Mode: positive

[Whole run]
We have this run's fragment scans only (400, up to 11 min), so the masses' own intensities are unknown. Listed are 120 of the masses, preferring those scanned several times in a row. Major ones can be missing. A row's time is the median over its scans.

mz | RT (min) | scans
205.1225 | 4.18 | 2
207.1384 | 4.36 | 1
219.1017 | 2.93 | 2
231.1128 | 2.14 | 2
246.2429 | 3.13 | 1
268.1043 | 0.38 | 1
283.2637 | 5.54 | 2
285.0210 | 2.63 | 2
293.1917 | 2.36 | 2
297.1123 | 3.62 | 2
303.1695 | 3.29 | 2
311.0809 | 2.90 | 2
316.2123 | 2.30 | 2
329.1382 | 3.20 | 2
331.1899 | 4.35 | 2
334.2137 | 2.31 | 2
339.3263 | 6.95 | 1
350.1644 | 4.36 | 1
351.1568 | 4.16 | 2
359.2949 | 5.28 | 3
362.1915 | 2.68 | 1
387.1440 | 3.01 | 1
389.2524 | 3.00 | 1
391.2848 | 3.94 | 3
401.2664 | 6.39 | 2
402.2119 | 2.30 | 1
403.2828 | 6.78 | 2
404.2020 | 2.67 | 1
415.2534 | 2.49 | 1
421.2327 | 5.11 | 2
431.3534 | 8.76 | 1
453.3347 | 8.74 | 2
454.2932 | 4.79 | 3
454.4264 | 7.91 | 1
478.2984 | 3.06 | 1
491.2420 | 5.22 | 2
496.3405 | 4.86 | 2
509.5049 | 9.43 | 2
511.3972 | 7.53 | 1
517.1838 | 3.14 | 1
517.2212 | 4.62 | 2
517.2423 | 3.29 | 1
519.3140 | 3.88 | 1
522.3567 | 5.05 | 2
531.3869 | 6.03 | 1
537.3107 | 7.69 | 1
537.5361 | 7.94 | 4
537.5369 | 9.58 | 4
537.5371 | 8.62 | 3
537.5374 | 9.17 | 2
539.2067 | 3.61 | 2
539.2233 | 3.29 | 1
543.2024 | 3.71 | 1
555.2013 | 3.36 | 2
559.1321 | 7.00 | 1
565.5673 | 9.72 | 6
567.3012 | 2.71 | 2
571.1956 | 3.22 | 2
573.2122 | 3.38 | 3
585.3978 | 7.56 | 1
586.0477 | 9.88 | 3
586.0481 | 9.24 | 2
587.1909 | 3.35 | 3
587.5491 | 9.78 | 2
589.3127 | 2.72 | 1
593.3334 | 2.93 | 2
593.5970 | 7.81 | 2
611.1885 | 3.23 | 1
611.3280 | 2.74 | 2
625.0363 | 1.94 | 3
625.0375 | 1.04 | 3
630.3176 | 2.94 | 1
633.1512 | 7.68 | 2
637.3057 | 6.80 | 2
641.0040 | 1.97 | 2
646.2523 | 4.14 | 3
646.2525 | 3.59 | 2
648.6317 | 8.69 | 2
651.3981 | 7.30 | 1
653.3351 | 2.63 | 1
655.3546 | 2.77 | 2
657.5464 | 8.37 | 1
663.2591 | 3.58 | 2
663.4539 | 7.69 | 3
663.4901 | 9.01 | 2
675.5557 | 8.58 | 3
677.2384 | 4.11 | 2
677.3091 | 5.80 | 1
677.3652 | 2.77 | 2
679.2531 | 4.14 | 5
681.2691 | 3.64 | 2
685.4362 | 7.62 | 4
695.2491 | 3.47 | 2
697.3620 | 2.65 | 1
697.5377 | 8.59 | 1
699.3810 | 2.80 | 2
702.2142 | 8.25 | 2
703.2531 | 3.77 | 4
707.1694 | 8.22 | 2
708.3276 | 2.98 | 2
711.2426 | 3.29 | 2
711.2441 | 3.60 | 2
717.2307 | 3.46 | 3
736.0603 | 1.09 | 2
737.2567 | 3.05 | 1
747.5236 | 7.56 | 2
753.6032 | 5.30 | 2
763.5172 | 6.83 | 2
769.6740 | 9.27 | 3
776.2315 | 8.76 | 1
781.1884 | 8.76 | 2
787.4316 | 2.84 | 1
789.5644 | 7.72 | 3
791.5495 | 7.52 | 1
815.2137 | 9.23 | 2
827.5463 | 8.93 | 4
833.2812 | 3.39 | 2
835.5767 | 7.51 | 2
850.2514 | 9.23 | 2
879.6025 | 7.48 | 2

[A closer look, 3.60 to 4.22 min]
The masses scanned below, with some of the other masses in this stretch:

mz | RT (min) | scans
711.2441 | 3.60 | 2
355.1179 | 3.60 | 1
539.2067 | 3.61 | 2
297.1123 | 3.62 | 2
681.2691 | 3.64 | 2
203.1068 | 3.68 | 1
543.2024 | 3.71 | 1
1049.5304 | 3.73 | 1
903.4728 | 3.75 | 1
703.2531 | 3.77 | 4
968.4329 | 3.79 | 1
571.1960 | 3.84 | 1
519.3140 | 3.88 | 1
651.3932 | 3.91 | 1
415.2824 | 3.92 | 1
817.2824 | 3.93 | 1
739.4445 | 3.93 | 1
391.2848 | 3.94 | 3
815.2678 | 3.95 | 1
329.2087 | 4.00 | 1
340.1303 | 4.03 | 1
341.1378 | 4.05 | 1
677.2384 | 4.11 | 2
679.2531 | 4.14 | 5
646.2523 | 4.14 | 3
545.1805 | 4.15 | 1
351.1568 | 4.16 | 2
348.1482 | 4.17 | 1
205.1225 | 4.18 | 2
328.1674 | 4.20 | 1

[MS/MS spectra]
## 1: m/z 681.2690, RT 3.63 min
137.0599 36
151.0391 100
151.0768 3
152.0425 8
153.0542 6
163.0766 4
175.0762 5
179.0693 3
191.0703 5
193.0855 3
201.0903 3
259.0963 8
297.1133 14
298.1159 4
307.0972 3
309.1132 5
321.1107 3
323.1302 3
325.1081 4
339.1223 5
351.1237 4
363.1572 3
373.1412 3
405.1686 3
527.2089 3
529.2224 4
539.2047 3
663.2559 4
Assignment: [M+H]+ of C40H40O10; best candidate, uncertain: Ramonanin B, (rel)-, C=C1C(c2ccc(O)c(OC)c2)OC(c2ccc(O)c(OC)c2)C12CCC1=C(C2)C(c2ccc(O)c(OC)c2)OC1c1ccc(O)c(OC)c1.
Peak assignments: 137.0599 C8H9O2+; 151.0391 C8H7O3+; 153.0542 C8H9O3+; 175.0762 C11H11O2+; 191.0703 C11H11O3+; 259.0963 C15H15O4+; 297.1133 C18H17O4+; 309.1132 C19H17O4+; 325.1081 C19H17O5+; 339.1223 C20H19O5+
Structure candidates for C40H40O10 [M+H]+, most likely first: Ramonanin B, (rel)-, C=C1C(c2ccc(O)c(OC)c2)OC(c2ccc(O)c(OC)c2)C12CCC1=C(C2)C(c2ccc(O)c(OC)c2)OC1c1ccc(O)c(OC)c1 68%; not listed 32%

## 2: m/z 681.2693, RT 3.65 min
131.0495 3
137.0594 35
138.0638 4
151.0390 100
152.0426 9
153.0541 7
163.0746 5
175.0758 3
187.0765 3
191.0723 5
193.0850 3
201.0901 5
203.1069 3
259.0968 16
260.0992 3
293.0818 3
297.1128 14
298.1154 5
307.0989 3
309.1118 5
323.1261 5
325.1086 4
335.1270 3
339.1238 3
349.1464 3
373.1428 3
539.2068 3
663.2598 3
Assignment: [M+H]+ of C40H40O10; best candidate, uncertain: Ramonanin B, (rel)-, C=C1C(c2ccc(O)c(OC)c2)OC(c2ccc(O)c(OC)c2)C12CCC1=C(C2)C(c2ccc(O)c(OC)c2)OC1c1ccc(O)c(OC)c1.
Peak assignments: 137.0594 C8H9O2+; 151.0390 C8H7O3+; 153.0541 C8H9O3+; 163.0746 C10H11O2+; 259.0968 C15H15O4+; 297.1128 C18H17O4+; 309.1118 C19H17O4+
Structure candidates for C40H40O10 [M+H]+, most likely first: Ramonanin B, (rel)-, C=C1C(c2ccc(O)c(OC)c2)OC(c2ccc(O)c(OC)c2)C12CCC1=C(C2)C(c2ccc(O)c(OC)c2)OC1c1ccc(O)c(OC)c1 68%; not listed 32%

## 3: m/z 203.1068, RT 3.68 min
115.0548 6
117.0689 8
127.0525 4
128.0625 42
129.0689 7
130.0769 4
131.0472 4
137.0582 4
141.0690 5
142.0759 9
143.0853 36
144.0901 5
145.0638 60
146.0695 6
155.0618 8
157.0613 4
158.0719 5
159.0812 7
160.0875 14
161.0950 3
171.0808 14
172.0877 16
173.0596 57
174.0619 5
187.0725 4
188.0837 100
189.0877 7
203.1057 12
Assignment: The ion is C13H15O2+. Likely class: Naphthalenes.
Peak assignments: 115.0548 C9H7+ loss of C4H8O2; 128.0625 C10H8+•; 143.0853 C11H11+ loss of C2H4O2; 159.0812 C11H11O+ loss of C2H4O; 160.0875 C11H12O+•; 171.0808 C12H11O+ loss of CH4O; 172.0877 C12H12O+•; 173.0596 C11H9O2+ loss of C2H6; 188.0837 C12H12O2+•; 203.1057 C13H15O2+ (precursor)

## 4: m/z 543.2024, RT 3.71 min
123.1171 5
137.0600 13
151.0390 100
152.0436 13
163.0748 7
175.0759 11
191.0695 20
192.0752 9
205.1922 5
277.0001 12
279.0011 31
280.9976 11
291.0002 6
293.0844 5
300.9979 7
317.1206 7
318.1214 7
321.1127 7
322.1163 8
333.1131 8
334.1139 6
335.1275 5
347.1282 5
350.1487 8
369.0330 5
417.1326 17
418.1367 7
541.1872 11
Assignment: By mass alone: 137.0600 C8H9O2+, 123.1171 C9H15+.

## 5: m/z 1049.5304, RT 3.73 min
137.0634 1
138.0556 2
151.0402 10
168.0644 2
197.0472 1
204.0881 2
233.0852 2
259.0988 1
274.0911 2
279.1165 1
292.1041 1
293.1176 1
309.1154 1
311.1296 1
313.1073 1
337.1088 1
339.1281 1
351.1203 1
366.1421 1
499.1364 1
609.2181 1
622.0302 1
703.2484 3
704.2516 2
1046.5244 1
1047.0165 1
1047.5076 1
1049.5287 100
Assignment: The ion is C52H82NaO20+. This ion alone may not settle the call.

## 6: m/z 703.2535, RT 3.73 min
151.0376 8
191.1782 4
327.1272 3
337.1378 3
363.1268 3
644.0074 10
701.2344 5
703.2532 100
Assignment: Ion formula probably C40H40NaO10+. This scan alone may not settle the call.

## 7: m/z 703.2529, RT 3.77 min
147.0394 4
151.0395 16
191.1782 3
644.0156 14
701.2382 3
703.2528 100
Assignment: Ion formula probably C40H40NaO10+. This scan alone may not settle the call.

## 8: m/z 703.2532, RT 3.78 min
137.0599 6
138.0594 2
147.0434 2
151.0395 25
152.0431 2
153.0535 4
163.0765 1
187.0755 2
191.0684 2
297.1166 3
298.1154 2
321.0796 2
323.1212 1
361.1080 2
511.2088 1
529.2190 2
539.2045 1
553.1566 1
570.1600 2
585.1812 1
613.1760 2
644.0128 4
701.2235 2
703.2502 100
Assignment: Ion formula probably C40H40NaO10+. This scan alone may not settle the call.
Peak assignments: 137.0599 C8H9O2+; 147.0434 C9H7O2+; 151.0395 C8H7O3+; 187.0755 C12H11O2+; 191.0684 C9H12NaO3+; 321.0796 C10H18NaO10+; 361.1080 C22H17O5+; 511.2088 C30H32NaO6+; 529.2190 C30H34NaO7+; 539.2045 C31H32NaO7+; 703.2502 C40H40NaO10+ (precursor)
Structure candidates for C40H40O10 [M+Na]+, most likely first: Ramonanin B, (rel)-, C=C1C(c2ccc(O)c(OC)c2)OC(c2ccc(O)c(OC)c2)C12CCC1=C(C2)C(c2ccc(O)c(OC)c2)OC1c1ccc(O)c(OC)c1 27%; C=C1C(c2ccc(O)c(OC)c2)OC(c2ccc(O)c(OC)c2)C12CCC1=C(C2)C(c2ccc(O)c(CO)c2)OC1c1ccc(O)c(CO)c1 3%; not listed 70%

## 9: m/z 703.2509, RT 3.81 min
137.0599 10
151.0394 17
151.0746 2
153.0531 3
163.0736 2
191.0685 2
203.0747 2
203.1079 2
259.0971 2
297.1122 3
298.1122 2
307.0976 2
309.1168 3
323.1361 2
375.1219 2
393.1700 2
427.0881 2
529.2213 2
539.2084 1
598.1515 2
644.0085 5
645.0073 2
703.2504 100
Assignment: [M+Na]+ of C40H40O10; best candidate, uncertain: Ramonanin B, (rel)-, C=C1C(c2ccc(O)c(OC)c2)OC(c2ccc(O)c(OC)c2)C12CCC1=C(C2)C(c2ccc(O)c(OC)c2)OC1c1ccc(O)c(OC)c1.
Peak assignments: 137.0599 C8H9O2+; 151.0394 C8H7O3+; 151.0746 C9H11O2+; 153.0531 C6H10NaO3+; 163.0736 C8H12NaO2+; 191.0685 C9H12NaO3+; 259.0971 C15H15O4+; 297.1122 C18H17O4+; 307.0976 C19H15O4+; 309.1168 C10H22NaO9+; 393.1700 C24H25O5+; 539.2084 C33H31O7+; 703.2504 C40H40NaO10+ (precursor)
Structure candidates for C40H40O10 [M+Na]+, most likely first: Ramonanin B, (rel)-, C=C1C(c2ccc(O)c(OC)c2)OC(c2ccc(O)c(OC)c2)C12CCC1=C(C2)C(c2ccc(O)c(OC)c2)OC1c1ccc(O)c(OC)c1 53%; not listed 47%

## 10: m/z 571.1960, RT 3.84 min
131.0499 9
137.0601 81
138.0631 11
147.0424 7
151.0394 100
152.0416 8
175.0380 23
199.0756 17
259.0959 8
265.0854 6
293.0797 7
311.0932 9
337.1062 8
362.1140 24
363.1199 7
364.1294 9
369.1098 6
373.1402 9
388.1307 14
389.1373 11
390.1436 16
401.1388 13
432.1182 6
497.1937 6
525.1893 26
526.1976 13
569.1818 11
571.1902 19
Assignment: Neutral losses: CH2O2 to 525.1893. By mass alone: 137.0601 C8H9O2+.

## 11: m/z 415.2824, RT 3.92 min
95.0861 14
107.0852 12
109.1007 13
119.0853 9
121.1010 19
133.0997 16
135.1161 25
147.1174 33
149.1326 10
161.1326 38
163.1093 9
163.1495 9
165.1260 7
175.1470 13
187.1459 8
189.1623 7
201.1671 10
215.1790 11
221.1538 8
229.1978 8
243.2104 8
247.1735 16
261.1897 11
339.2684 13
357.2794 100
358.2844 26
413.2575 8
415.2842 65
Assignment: Putatively ChenoDeoxyCholic acid (C24H40O4, [M+Na]+): CC(CCC(=O)O)C1CCC2C3C(O)CC4CC(O)CCC4(C)C3CCC12C The isomer CC(CCC(=O)O)C1CCC2C3CCC4C(O)C(O)CCC4(C)C3CCC12C fits about as well.
Peak assignments: 95.0861 C7H11+; 107.0852 C8H11+; 109.1007 C8H13+; 119.0853 C9H11+; 121.1010 C9H13+; 135.1161 C10H15+; 147.1174 C11H15+; 149.1326 C11H17+; 161.1326 C12H17+; 215.1790 C16H23+; 221.1538 C14H21O2+; 243.2104 C18H27+; 357.2794 C24H37O2+; 415.2842 C24H40NaO4+ (precursor)

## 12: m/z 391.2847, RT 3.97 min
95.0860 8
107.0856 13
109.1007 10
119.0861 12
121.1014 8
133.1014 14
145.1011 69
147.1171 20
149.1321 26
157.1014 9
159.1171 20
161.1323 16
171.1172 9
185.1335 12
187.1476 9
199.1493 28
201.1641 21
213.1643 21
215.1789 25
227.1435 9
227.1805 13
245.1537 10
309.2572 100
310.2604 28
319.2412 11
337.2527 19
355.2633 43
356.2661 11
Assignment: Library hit: 12-Ketolithocholic acid; C24H38O4; [M+H]+; CC(CCC(=O)O)C1CCC2C3CCC4CC(O)CCC4(C)C3CC(=O)C12C. Belongs to Lipids and lipid-like molecules > Steroids and steroid derivatives.
Peak assignments: 95.0860 C7H11+; 107.0856 C8H11+; 109.1007 C8H13+; 119.0861 C9H11+; 121.1014 C9H13+; 133.1014 C10H13+; 145.1011 C11H13+; 147.1171 C11H15+; 149.1321 C11H17+; 157.1014 C12H13+; 159.1171 C12H15+; 161.1323 C12H17+; 171.1172 C13H15+; 185.1335 C14H17+; 187.1476 C14H19+; 201.1641 C15H21+; 213.1643 C16H21+; 215.1789 C16H23+; 227.1805 C17H23+; 245.1537 C16H21O2+; 309.2572 C23H33+; 337.2527 C24H33O+ loss of 3 H2O; 355.2633 C24H35O2+ loss of 2 H2O

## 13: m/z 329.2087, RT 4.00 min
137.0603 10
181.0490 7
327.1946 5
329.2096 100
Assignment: Ion formula probably C19H30NaO3+.

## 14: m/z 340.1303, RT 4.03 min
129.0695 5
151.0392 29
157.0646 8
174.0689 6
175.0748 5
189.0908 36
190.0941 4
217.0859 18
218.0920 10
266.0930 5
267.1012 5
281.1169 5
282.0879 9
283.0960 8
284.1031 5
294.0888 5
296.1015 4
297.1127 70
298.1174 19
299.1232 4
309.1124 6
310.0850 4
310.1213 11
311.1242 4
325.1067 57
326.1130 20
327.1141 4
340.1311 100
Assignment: Reads as calcium adduct ion (CaC14H24N2O5+).

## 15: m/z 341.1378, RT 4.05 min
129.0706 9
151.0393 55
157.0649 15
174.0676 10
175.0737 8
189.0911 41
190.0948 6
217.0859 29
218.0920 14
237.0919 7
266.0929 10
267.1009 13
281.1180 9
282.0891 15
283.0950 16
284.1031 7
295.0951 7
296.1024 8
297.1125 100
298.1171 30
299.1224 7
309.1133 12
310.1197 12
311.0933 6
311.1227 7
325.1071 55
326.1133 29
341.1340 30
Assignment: Formula C20H20O5, ion [M+H]+. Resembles alpha-guaiaconic acid (COc1cc(-c2oc(-c3ccc(O)c(OC)c3)c(C)c2C)ccc1O) but not peak for peak; possibly an isomer.
Peak assignments: 151.0393 C8H7O3+; 174.0676 C11H10O2+•; 189.0911 C12H13O2+; 237.0919 C16H13O2+; 267.1009 C17H15O3+ loss of C3H6O2; 282.0891 C17H14O4+•; 297.1125 C18H17O4+ loss of C2H4O; 309.1133 C19H17O4+ loss of CH4O; 310.1197 C19H18O4+•; 325.1071 C19H17O5+ loss of CH4

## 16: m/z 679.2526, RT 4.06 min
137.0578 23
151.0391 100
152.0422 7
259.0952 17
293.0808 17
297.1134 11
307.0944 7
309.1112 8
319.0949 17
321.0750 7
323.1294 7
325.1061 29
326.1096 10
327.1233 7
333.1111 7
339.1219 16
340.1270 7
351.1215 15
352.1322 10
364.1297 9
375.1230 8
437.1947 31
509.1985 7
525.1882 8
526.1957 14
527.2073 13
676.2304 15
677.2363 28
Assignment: Ranked ion formulas (unconfirmed): C38H40NaO10+, score 0.20.

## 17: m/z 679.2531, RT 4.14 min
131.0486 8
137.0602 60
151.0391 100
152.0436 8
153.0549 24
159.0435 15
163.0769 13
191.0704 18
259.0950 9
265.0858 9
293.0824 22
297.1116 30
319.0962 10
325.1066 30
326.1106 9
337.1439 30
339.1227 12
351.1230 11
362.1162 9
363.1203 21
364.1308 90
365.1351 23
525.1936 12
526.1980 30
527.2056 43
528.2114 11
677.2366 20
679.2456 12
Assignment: By mass alone: 153.0549 C8H9O3+, 137.0602 C8H9O2+. Ranked ion formulas (unconfirmed): C39H34F3N4O4+, score 0.13.

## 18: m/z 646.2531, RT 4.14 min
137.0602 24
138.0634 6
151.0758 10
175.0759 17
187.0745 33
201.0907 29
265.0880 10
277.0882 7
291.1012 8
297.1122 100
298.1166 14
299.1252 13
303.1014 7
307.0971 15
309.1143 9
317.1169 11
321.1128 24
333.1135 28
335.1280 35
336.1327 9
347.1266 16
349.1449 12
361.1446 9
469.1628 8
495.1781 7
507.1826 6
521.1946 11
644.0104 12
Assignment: By mass alone: 151.0758 C9H11O2+, 137.0602 C8H9O2+. Ranked ion formulas (unconfirmed): C36H37N3NaO7+, score 0.08.

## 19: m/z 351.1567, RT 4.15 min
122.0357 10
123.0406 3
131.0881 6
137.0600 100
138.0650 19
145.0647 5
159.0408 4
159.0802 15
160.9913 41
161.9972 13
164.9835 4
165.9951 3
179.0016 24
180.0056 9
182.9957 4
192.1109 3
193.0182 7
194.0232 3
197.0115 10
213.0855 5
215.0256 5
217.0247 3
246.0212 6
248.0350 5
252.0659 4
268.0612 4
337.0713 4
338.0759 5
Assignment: Ion C20H24NaO4+, likely [M+Na]+ of C20H24O4; structure open.
Peak assignments: 122.0357 C7H6O2+•; 137.0600 C8H9O2+; 145.0647 C10H9O+; 159.0802 C11H11O+
Structure candidates for C20H24O4 [M+Na]+, most likely first: Guaiacin, COc1cc(C2c3cc(O)c(OC)cc3CC(C)C2C)ccc1O 16%; Dihydrodehydrodiisoeugenol, CCCc1cc(OC)c2c(c1)C(C)C(c1ccc(O)c(OC)c1)O2 5%; not listed 79%

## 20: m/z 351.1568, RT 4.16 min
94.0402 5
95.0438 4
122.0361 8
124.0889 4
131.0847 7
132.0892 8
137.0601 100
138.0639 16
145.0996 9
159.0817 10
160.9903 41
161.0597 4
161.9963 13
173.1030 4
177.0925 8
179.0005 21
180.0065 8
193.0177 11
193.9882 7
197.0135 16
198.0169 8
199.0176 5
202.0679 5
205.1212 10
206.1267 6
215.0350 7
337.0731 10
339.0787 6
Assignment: Ion C20H24NaO4+, likely [M+Na]+ of C20H24O4; structure open.

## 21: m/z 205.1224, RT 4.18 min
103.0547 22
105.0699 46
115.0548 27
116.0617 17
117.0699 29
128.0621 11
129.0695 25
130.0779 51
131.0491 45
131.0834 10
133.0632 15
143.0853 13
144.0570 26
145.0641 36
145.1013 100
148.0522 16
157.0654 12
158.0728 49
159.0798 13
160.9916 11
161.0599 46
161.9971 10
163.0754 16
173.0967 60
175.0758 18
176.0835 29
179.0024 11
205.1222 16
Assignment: The ion is C13H17O2+.
Peak assignments: 103.0547 C8H7+; 105.0699 C8H9+; 115.0548 C9H7+ loss of C4H10O2; 116.0617 C9H8+•; 117.0699 C9H9+ loss of C4H8O2; 128.0621 C10H8+•; 129.0695 C10H9+ loss of C3H8O2; 130.0779 C10H10+•; 131.0491 C9H7O+ loss of C4H10O; 143.0853 C11H11+ loss of C2H6O2; 144.0570 C10H8O+•; 145.0641 C10H9O+ loss of C3H8O; 145.1013 C11H13+ loss of C2H4O2; 148.0522 C9H8O2+•; 157.0654 C11H9O+; 158.0728 C11H10O+•; 159.0798 C11H11O+ loss of C2H6O; 161.0599 C10H9O2+ loss of C3H8; 163.0754 C10H11O2+ loss of C3H6; 173.0967 C12H13O+ loss of CH4O; 175.0758 C11H11O2+ loss of C2H6; 176.0835 C11H12O2+•; 205.1222 C13H17O2+ (precursor)

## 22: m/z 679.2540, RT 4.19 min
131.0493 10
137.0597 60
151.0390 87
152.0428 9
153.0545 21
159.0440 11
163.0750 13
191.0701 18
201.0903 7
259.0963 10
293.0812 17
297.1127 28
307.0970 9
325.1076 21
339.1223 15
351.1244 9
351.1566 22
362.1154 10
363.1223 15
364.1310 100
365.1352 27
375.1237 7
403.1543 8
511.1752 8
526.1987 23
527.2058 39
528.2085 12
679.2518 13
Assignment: By mass alone: 153.0545 C8H9O3+. Ranked ion formulas (unconfirmed): C26H44N2NaO17+, score 0.10.

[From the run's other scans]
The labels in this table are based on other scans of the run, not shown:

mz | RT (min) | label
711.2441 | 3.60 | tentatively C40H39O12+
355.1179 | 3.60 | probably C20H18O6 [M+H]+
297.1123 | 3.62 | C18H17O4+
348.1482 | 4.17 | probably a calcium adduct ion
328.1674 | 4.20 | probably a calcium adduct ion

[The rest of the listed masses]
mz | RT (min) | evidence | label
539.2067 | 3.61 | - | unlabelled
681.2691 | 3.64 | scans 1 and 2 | tentatively Ramonanin B, (rel)-, C40H40O10 [M+H]+
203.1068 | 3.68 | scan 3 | C13H15O2+
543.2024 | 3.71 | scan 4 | unlabelled
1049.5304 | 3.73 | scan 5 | probably C52H82NaO20+
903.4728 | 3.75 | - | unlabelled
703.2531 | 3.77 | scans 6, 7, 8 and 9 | tentatively Ramonanin B, (rel)-, C40H40O10 [M+Na]+
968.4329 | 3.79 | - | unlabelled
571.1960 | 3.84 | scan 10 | unlabelled
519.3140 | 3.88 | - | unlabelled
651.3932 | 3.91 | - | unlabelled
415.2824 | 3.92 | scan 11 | putatively ChenoDeoxyCholic acid or an isomer, C24H40O4 [M+Na]+
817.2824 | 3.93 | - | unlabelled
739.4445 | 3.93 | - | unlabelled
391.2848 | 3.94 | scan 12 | putatively 12-Ketolithocholic acid, C24H38O4 [M+H]+
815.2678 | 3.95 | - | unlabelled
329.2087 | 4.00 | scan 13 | tentatively C19H30NaO3+
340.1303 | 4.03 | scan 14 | probably a calcium adduct ion
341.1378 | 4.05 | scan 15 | tentatively alpha-guaiaconic acid or an isomer, C20H20O5 [M+H]+
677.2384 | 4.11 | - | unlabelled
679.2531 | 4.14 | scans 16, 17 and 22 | unlabelled
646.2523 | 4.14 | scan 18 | unlabelled
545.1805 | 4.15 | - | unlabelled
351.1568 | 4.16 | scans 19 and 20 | probably C20H24O4 [M+Na]+
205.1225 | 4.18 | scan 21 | C13H17O2+